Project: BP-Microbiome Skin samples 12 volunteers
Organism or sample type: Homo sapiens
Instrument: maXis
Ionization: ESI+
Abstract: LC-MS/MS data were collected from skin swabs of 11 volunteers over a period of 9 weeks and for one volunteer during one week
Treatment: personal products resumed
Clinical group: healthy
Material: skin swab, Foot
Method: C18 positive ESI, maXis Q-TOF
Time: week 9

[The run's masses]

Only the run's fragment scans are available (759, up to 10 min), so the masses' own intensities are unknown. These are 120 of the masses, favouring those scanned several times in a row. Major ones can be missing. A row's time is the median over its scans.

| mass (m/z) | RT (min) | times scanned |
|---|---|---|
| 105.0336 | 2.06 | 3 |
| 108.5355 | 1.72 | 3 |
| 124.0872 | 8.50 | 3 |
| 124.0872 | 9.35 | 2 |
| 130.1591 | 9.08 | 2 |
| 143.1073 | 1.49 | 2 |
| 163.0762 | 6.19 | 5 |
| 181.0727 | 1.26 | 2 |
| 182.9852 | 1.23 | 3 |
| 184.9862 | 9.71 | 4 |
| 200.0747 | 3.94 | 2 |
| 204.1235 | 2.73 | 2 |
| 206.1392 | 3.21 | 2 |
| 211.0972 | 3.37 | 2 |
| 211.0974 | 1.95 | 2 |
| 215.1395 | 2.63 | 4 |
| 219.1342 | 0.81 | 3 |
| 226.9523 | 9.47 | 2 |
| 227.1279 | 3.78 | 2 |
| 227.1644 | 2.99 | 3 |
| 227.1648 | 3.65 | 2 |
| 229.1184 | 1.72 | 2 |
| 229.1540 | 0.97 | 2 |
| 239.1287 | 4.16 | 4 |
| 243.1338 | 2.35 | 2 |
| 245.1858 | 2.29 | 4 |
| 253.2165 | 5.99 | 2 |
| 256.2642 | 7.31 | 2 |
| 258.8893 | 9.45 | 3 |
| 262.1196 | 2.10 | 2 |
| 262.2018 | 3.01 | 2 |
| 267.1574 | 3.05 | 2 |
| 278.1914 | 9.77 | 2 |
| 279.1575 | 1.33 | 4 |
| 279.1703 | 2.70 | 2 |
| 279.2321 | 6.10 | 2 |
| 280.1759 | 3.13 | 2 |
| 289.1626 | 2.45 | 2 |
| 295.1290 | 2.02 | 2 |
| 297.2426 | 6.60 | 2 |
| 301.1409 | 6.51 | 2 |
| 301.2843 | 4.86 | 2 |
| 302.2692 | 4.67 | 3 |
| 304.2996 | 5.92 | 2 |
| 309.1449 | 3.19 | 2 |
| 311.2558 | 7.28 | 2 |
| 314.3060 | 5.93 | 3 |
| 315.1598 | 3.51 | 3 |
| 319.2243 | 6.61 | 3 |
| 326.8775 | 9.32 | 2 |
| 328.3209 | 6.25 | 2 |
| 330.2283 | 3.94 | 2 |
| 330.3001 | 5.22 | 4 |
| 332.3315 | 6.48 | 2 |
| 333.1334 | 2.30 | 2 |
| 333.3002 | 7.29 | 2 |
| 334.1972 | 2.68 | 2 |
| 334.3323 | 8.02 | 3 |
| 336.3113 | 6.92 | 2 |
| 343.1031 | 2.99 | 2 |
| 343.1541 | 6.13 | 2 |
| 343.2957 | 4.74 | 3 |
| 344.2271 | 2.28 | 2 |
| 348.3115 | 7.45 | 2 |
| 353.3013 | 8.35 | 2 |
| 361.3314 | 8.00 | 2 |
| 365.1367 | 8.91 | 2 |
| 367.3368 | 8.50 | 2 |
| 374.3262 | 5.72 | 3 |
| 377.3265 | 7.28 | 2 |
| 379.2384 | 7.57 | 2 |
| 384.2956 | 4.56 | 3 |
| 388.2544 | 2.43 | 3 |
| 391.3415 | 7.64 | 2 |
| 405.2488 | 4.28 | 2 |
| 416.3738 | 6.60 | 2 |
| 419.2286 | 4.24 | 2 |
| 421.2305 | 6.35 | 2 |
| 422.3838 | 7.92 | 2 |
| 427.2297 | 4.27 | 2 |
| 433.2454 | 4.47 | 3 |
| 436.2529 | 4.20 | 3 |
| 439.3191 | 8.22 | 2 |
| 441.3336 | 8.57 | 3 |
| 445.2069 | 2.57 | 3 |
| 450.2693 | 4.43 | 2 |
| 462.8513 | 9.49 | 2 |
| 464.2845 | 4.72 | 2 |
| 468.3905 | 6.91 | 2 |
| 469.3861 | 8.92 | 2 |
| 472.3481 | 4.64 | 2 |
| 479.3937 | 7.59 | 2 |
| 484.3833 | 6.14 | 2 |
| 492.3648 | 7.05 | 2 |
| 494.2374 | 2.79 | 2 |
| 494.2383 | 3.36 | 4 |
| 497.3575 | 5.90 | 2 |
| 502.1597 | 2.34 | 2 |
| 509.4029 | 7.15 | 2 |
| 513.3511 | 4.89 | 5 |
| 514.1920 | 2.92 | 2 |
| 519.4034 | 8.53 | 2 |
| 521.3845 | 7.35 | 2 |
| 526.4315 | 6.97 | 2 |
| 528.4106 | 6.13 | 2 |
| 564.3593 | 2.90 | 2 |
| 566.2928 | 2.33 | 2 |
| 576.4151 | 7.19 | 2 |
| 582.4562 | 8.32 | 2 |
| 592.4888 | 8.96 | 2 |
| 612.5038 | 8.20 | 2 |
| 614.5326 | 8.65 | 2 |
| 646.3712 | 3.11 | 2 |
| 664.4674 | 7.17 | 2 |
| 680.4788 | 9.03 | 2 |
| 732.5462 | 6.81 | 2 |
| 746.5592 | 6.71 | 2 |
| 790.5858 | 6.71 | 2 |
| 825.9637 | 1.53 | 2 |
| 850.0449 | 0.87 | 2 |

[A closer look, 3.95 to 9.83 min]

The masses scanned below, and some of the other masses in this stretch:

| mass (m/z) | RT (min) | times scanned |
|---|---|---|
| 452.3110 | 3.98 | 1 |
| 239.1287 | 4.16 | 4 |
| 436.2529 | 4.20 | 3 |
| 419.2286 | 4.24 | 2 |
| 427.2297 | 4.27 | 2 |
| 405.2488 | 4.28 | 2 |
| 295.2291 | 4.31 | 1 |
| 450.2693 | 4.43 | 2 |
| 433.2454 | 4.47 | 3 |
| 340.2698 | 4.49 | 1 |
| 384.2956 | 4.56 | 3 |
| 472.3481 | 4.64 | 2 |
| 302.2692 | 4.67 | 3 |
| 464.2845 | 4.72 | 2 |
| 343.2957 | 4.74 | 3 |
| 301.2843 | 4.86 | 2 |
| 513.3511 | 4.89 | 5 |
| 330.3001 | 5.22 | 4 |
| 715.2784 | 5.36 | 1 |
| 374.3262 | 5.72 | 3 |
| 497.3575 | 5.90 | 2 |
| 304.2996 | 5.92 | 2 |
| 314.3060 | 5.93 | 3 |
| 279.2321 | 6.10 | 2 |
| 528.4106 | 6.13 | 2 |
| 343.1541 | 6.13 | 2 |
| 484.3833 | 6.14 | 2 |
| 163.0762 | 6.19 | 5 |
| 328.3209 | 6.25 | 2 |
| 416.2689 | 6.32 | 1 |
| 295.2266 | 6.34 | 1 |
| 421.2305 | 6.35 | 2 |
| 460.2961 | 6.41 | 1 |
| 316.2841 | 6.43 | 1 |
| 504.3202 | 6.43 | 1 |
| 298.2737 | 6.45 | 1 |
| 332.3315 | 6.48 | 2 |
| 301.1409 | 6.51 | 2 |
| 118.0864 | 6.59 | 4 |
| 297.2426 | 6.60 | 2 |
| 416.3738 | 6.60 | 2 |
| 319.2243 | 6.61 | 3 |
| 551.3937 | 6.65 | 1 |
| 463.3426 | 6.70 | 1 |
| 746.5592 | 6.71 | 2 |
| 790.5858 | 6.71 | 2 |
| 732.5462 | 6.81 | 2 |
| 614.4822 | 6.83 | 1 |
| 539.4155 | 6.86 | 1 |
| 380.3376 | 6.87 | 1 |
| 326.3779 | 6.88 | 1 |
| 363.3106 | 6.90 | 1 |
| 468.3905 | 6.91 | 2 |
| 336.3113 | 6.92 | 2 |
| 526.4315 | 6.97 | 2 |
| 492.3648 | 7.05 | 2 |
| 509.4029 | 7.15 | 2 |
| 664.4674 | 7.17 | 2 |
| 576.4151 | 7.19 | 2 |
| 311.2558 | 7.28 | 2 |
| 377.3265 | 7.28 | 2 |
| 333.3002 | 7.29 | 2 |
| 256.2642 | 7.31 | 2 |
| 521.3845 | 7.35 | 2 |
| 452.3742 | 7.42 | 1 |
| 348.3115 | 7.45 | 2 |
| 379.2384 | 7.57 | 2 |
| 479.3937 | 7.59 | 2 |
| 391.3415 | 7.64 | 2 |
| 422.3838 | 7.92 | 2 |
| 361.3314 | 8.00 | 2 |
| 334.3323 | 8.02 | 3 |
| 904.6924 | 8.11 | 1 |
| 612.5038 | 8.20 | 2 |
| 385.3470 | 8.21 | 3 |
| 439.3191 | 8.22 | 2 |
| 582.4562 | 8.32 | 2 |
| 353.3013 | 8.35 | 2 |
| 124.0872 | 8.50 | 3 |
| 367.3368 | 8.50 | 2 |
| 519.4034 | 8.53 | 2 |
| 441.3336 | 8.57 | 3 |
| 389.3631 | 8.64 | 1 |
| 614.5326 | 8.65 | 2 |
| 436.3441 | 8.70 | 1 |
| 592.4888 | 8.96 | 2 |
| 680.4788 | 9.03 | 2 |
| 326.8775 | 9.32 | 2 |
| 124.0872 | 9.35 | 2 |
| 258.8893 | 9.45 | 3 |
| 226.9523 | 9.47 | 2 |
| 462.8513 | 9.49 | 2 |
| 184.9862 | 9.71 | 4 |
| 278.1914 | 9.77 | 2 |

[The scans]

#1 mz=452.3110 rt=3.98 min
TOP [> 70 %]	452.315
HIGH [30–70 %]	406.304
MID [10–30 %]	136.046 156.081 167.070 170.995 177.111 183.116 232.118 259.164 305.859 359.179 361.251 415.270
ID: Ranked ion formulas (unconfirmed): C24H42N3O5+ 0.35. Mass differences fit CH2O2 to 406.304. Low-mass fragments fit 156.081 C11H10N+.

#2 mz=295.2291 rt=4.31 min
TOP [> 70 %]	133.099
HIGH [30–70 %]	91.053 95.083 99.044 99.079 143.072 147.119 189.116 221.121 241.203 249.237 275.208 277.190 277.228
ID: Ion formula probably C18H31O3+. This scan alone may not settle the call. Much of the strong signal is not assigned to this ion.

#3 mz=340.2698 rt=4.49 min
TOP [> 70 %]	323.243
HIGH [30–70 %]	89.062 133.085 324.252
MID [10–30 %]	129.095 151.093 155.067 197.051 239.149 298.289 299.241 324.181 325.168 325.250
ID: Ion formula probably C16H38NO6+. This ion alone may not settle the call. Much of the strong signal is not assigned to this ion.

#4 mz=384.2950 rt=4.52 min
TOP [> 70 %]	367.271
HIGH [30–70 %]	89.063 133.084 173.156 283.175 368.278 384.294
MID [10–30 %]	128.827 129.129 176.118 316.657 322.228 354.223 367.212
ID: Low-mass fragments fit 129.129 C8H17O+.

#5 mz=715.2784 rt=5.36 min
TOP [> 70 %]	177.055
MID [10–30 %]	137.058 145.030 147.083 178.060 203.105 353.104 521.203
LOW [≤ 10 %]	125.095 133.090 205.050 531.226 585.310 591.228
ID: Tentatively COc1cc(C=CC(=O)OCC(Cc2ccc(O)c(OC)c2)C(COC(=O)C=Cc2ccc(O)c(OC)c2)Cc2ccc(O)c(OC)c2)ccc1O (C40H42O12, [M+H]+). Confidence 0.52.
Peaks:
125.095 C8H13O+
145.030 C9H5O2+
177.055 C10H9O3+
203.105 C13H15O2+
205.050 C11H9O4+
353.104 C20H17O6+
521.203 C26H33O11+
531.226 C28H35O10+
Structure candidates for C40H42O12 [M+H]+, most likely first:
COc1cc(C=CC(=O)OCC(Cc2ccc(O)c(OC)c2)C(COC(=O)C=Cc2ccc(O)c(OC)c2)Cc2ccc(O)c(OC)c2)ccc1O 0.52
none of these 0.48

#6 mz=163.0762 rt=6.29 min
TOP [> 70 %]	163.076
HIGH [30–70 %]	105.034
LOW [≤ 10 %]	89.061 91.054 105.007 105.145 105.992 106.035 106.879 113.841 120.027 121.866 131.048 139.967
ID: The ion is C10H11O2+. This scan alone may not settle the call. Confidence 0.98.
Peaks:
105.034 C7H5O+
163.076 precursor
Structure candidates for C10H10O2 [M+H]+, most likely first:
Allyl benzoate, C=CCOC(=O)c1ccccc1 0.26
Benzoylacetone, CC(=O)CC(=O)c1ccccc1 0.16
cyclopropyl benzoate, O=C(OC1CC1)c1ccccc1 0.05
2-(oxiran-2-yl)-1-phenylethanone, O=C(CC1CO1)c1ccccc1 0.03
none of these 0.50

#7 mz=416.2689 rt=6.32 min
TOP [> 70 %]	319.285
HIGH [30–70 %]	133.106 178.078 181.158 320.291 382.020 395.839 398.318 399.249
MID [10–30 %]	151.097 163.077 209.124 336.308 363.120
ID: The ion is C18H42NO7S+. This scan alone may not settle the call.

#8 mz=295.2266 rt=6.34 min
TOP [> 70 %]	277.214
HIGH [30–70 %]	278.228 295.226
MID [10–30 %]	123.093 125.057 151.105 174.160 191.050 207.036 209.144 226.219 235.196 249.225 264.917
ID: Ion formula probably C18H31O3+. Much of the strong signal is not assigned to this ion.

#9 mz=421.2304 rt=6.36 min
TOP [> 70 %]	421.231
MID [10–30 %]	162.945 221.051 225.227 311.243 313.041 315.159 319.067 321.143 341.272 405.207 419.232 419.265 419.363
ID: Ion formula probably C18H39NaO7P+. This scan alone may not settle the call. Much of the strong signal is not assigned to this ion.

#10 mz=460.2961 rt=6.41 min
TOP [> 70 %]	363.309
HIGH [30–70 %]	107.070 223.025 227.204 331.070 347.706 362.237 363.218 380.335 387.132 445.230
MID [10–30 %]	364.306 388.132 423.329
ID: Ion formula probably C20H46NO8S+. This scan alone may not settle the call.

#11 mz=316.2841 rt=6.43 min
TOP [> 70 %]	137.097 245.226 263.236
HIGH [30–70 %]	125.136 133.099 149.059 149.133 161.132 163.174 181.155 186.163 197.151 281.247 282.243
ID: Ion formula probably C18H38NO3+. Much of the strong signal is not assigned to this ion.

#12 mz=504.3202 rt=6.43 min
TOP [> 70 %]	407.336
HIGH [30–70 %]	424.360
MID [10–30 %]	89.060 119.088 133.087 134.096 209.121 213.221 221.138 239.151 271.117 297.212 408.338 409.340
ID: Ion formula probably C22H50NO9S+. This scan alone may not settle the call.

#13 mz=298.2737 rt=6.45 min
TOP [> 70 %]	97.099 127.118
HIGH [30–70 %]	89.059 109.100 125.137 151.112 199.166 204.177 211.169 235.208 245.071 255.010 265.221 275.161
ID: Ion formula probably C18H36NO2+. Much of the strong signal is not assigned to this ion.

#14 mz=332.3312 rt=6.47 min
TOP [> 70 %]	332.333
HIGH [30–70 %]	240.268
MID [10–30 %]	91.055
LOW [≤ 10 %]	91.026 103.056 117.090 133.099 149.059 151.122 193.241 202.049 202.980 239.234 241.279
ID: Tentatively Benzyl-dimethyl-tetradecylammonium, CCCCCCCCCCCCCC[N+](C)(C)Cc1ccccc1 or a related isomer (C23H42N, [M]+).

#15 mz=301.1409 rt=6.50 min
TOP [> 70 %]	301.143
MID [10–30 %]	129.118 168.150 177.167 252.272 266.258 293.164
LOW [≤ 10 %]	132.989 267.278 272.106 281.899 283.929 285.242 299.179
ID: Ion formula probably C16H22NaO4+. This scan alone may not settle the call.

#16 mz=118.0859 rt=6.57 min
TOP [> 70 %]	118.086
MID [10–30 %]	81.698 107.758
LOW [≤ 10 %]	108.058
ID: The ion is C5H12NO2+. This scan alone may not settle the call.

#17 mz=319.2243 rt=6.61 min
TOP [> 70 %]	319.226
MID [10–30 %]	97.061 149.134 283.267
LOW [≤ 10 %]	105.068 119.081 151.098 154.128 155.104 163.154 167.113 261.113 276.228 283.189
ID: The ion is C18H32NaO3+. This ion alone may not settle the call.

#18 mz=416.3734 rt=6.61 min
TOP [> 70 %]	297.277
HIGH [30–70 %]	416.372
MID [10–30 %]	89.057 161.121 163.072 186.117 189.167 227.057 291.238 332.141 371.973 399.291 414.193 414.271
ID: Ion formula probably C24H50NO4+. This scan alone may not settle the call.

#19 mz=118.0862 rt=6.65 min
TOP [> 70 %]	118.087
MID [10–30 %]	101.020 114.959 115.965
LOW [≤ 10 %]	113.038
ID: Ion formula probably C5H12NO2+.

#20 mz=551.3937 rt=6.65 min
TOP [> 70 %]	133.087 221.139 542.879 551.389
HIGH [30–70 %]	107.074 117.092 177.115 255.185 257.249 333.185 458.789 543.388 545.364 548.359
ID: Ion formula probably C32H55O7+. Much of the strong signal is not assigned to this ion.

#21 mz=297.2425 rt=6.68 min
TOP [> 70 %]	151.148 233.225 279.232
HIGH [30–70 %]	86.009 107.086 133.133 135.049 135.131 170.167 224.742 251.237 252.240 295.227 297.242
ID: The ion is C18H33O3+. Much of the strong signal is not assigned to this ion.

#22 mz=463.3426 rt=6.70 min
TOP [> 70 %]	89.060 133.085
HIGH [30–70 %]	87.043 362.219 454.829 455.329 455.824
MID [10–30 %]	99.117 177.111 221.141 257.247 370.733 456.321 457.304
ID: Ion formula probably C28H47O5+. This scan alone may not settle the call. Much of the strong signal is not assigned to this ion.

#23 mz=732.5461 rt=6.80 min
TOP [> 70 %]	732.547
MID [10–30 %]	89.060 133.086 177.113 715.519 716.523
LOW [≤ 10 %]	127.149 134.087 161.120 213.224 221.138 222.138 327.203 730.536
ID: Ion formula probably C36H78NO13+. Confidence 0.79.
Peaks:
89.060 C4H9O2+
127.149 C9H19+
133.086 C6H13O3+
177.113 C8H17O4+
221.138 C10H21O5+
715.519 C36H75O13+
732.547 precursor

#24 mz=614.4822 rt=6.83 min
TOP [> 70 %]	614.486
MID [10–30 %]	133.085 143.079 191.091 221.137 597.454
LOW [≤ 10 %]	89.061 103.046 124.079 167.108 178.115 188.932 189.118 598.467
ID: Ion formula probably C31H68NO10+.

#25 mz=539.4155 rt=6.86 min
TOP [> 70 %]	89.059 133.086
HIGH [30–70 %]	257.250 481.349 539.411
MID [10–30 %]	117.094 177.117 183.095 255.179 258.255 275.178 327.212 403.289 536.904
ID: Ion formula probably C28H59O9+. This scan alone may not settle the call. Much of the strong signal is not assigned to this ion.

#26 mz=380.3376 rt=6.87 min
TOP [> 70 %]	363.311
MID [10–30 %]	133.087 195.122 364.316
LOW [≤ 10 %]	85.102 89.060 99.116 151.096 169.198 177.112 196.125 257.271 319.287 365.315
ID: Likely 3,6,9,12-Tetraoxatetracosan-1-ol, CCCCCCCCCCCCOCCOCCOCCOCCO or a close isomer (C20H42O5, [M+NH4]+). Confidence 0.82. Likely class: Organooxygen compounds.
Peaks:
195.122 C8H19O5+
363.311 C20H43O5+

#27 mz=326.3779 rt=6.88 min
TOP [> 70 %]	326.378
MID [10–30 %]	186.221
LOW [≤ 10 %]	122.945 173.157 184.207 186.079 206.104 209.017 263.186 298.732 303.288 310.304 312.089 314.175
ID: Tentatively Didecyl-dimethylammonium, CCCCCCCCCC[N+](C)(C)CCCCCCCCCC or a related isomer (C22H48N, [M]+).

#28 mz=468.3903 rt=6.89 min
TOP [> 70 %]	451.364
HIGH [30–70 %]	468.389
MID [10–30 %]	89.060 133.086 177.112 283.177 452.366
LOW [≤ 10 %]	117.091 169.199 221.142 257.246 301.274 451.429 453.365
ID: Tentatively Hexaethylene glycol monododecyl ether, CCCCCCCCCCCCOCCOCCOCCOCCOCCOCCO or a related isomer (C24H50O7, [M+NH4]+). Confidence 0.69.
Peaks:
257.246 C16H33O2+
283.177 C12H27O7+
451.364 C24H51O7+
468.389 precursor

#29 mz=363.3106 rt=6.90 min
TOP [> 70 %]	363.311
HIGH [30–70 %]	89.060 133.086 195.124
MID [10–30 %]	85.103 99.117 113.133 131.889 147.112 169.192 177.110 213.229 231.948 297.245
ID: Comes out with scan 26, and the two masses fit one molecule, C20H42O5, as [M+NH4]+ there and [M+H]+ here. Likely 3,6,9,12-Tetraoxatetracosan-1-ol, CCCCCCCCCCCCOCCOCCOCCOCCO or a close isomer (C20H42O5, [M+H]+).

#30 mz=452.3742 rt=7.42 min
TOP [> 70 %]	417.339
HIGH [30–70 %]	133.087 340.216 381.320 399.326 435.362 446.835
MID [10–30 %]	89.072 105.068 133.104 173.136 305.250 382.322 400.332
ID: Ion formula probably C27H50NO4+. Much of the strong signal is not assigned to this ion.

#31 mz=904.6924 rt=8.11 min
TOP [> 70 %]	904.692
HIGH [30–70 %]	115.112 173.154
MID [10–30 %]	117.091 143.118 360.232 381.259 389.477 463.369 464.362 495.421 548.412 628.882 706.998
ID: No confident match or formula.

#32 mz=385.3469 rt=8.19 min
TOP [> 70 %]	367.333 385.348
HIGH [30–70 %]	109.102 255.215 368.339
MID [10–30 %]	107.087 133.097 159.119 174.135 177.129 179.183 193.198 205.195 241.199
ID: The ion is C27H45O+.

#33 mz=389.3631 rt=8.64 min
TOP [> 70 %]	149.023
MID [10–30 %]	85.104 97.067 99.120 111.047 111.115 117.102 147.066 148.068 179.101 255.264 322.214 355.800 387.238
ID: Ion formula probably C23H49O4+. This ion alone may not settle the call. Much of the strong signal is not assigned to this ion.

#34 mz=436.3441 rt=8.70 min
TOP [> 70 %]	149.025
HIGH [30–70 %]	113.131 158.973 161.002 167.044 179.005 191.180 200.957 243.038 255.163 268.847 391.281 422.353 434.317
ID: Ion formula probably C26H46NO4+. This scan alone may not settle the call. Much of the strong signal is not assigned to this ion.

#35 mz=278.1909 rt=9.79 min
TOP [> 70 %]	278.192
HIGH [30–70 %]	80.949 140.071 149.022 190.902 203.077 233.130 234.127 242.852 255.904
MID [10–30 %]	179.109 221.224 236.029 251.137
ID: The ion is C20H24N+. This scan alone may not settle the call. Much of the strong signal is not assigned to this ion.

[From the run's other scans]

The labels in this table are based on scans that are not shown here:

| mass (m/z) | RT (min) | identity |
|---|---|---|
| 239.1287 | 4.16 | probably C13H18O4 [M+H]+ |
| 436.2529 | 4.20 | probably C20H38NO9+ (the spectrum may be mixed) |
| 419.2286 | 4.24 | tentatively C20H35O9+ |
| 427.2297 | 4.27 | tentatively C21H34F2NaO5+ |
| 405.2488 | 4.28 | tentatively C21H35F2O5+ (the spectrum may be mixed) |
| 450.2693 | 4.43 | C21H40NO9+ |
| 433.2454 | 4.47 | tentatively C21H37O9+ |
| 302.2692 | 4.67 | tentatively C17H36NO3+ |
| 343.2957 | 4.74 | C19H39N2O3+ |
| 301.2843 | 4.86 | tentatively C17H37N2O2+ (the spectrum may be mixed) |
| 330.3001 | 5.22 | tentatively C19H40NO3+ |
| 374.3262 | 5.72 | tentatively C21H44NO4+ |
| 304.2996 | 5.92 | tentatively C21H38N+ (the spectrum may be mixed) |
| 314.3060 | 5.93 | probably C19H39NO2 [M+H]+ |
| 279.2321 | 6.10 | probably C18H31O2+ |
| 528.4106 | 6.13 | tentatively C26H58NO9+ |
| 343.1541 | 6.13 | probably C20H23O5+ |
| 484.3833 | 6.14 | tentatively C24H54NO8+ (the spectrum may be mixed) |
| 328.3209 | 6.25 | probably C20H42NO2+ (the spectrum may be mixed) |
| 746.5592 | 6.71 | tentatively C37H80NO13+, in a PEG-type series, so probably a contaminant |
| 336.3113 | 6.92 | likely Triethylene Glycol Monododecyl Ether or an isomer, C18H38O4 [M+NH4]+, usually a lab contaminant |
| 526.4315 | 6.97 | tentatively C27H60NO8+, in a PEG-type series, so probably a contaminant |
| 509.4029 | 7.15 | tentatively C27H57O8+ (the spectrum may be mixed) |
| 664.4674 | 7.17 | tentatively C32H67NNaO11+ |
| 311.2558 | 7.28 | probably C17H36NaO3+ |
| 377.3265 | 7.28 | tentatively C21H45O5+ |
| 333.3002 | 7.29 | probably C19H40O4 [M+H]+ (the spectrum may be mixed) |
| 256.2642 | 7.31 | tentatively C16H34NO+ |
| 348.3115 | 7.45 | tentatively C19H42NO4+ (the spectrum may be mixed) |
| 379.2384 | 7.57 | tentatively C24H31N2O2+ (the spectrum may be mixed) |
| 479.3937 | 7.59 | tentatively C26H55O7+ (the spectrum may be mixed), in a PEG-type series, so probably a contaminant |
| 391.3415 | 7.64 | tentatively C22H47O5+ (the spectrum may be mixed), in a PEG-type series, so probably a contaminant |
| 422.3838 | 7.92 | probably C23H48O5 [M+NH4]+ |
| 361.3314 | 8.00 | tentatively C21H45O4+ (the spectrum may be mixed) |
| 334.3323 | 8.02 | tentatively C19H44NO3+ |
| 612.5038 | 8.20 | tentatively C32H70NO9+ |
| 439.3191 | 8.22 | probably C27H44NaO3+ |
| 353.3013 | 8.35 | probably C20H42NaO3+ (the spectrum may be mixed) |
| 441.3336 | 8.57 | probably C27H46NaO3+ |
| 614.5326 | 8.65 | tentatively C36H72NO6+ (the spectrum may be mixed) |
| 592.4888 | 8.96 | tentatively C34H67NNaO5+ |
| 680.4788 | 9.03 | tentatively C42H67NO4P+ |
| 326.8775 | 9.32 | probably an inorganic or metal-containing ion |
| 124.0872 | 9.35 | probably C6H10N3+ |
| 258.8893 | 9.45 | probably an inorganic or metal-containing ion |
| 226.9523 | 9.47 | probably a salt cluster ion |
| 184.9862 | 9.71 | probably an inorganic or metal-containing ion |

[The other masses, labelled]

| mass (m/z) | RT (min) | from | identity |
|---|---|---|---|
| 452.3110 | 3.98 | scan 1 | unknown |
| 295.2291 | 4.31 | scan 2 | tentatively C18H31O3+ (the spectrum may be mixed) |
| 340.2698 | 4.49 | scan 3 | tentatively C16H38NO6+ (the spectrum may be mixed) |
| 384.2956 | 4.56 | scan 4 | unknown |
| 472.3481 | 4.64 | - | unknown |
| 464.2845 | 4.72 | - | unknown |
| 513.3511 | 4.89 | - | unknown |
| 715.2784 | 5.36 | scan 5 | tentatively COc1cc(C=CC(=O)OCC(Cc2ccc(O)c(OC)c2)C(COC(=O)C=Cc2ccc(O)c(OC)c2)Cc2ccc(O)c(OC)c2)ccc1O, C40H42O12 [M+H]+ |
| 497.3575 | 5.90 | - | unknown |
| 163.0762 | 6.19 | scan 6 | probably C10H11O2+ |
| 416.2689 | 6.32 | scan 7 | probably C18H42NO7S+ |
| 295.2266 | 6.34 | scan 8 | tentatively C18H31O3+ (the spectrum may be mixed) |
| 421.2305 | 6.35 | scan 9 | tentatively C18H39NaO7P+ (the spectrum may be mixed) |
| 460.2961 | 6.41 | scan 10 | tentatively C20H46NO8S+ |
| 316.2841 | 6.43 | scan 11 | tentatively C18H38NO3+ (the spectrum may be mixed) |
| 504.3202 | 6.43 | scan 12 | tentatively C22H50NO9S+ |
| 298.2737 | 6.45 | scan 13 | tentatively C18H36NO2+ (the spectrum may be mixed) |
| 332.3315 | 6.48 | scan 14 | tentatively Benzyl-dimethyl-tetradecylammonium or an isomer, C23H42N [M]+, usually a lab contaminant |
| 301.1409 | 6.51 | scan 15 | tentatively C16H22NaO4+ |
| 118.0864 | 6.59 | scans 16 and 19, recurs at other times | probably C5H12NO2+ (perhaps background, or a peak's tail) |
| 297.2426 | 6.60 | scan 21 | probably C18H33O3+ (the spectrum may be mixed) |
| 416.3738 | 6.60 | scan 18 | tentatively C24H50NO4+ |
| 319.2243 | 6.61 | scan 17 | probably C18H32NaO3+ |
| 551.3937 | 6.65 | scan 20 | tentatively C32H55O7+ (the spectrum may be mixed) |
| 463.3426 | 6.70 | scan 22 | tentatively C28H47O5+ (the spectrum may be mixed) |
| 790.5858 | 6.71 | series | probably an ethoxylated polymer, one of a series with steps of C2H4O |
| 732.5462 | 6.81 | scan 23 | tentatively C36H78NO13+ |
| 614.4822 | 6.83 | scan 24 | tentatively C31H68NO10+, in a PEG-type series, so probably a contaminant |
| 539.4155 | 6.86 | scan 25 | tentatively C28H59O9+ (the spectrum may be mixed) |
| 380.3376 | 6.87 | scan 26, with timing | probably [M+NH4]+ of the molecule that gives 363.3106 (likely 3,6,9,12-Tetraoxatetracosan-1-ol or an isomer), usually a lab contaminant |
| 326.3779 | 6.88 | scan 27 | tentatively Didecyl-dimethylammonium or an isomer, C22H48N [M]+, usually a lab contaminant |
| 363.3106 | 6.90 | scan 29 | likely 3,6,9,12-Tetraoxatetracosan-1-ol or an isomer, C20H42O5 [M+H]+, usually a lab contaminant |
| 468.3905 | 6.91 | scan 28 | tentatively Hexaethylene glycol monododecyl ether or an isomer, C24H50O7 [M+NH4]+, usually a lab contaminant |
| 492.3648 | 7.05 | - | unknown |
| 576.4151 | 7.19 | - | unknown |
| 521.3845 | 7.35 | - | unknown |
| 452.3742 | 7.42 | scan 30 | tentatively C27H50NO4+ (the spectrum may be mixed) |
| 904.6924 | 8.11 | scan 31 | unknown |
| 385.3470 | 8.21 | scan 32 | probably C27H45O+ |
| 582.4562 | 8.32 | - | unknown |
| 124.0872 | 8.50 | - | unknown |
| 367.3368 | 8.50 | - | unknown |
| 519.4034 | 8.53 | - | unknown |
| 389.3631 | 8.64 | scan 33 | tentatively C23H49O4+ (the spectrum may be mixed) |
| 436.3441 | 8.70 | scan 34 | tentatively C26H46NO4+ (the spectrum may be mixed) |
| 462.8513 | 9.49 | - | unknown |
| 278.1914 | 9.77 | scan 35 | probably C20H24N+ (the spectrum may be mixed) |

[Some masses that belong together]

- At 6.90 min, 2 masses probably come from one molecule, likely 3,6,9,12-Tetraoxatetracosan-1-ol or an isomer (C20H42O5), usually a lab contaminant: 363.3106 [M+H]+ and 380.3376 [M+NH4]+.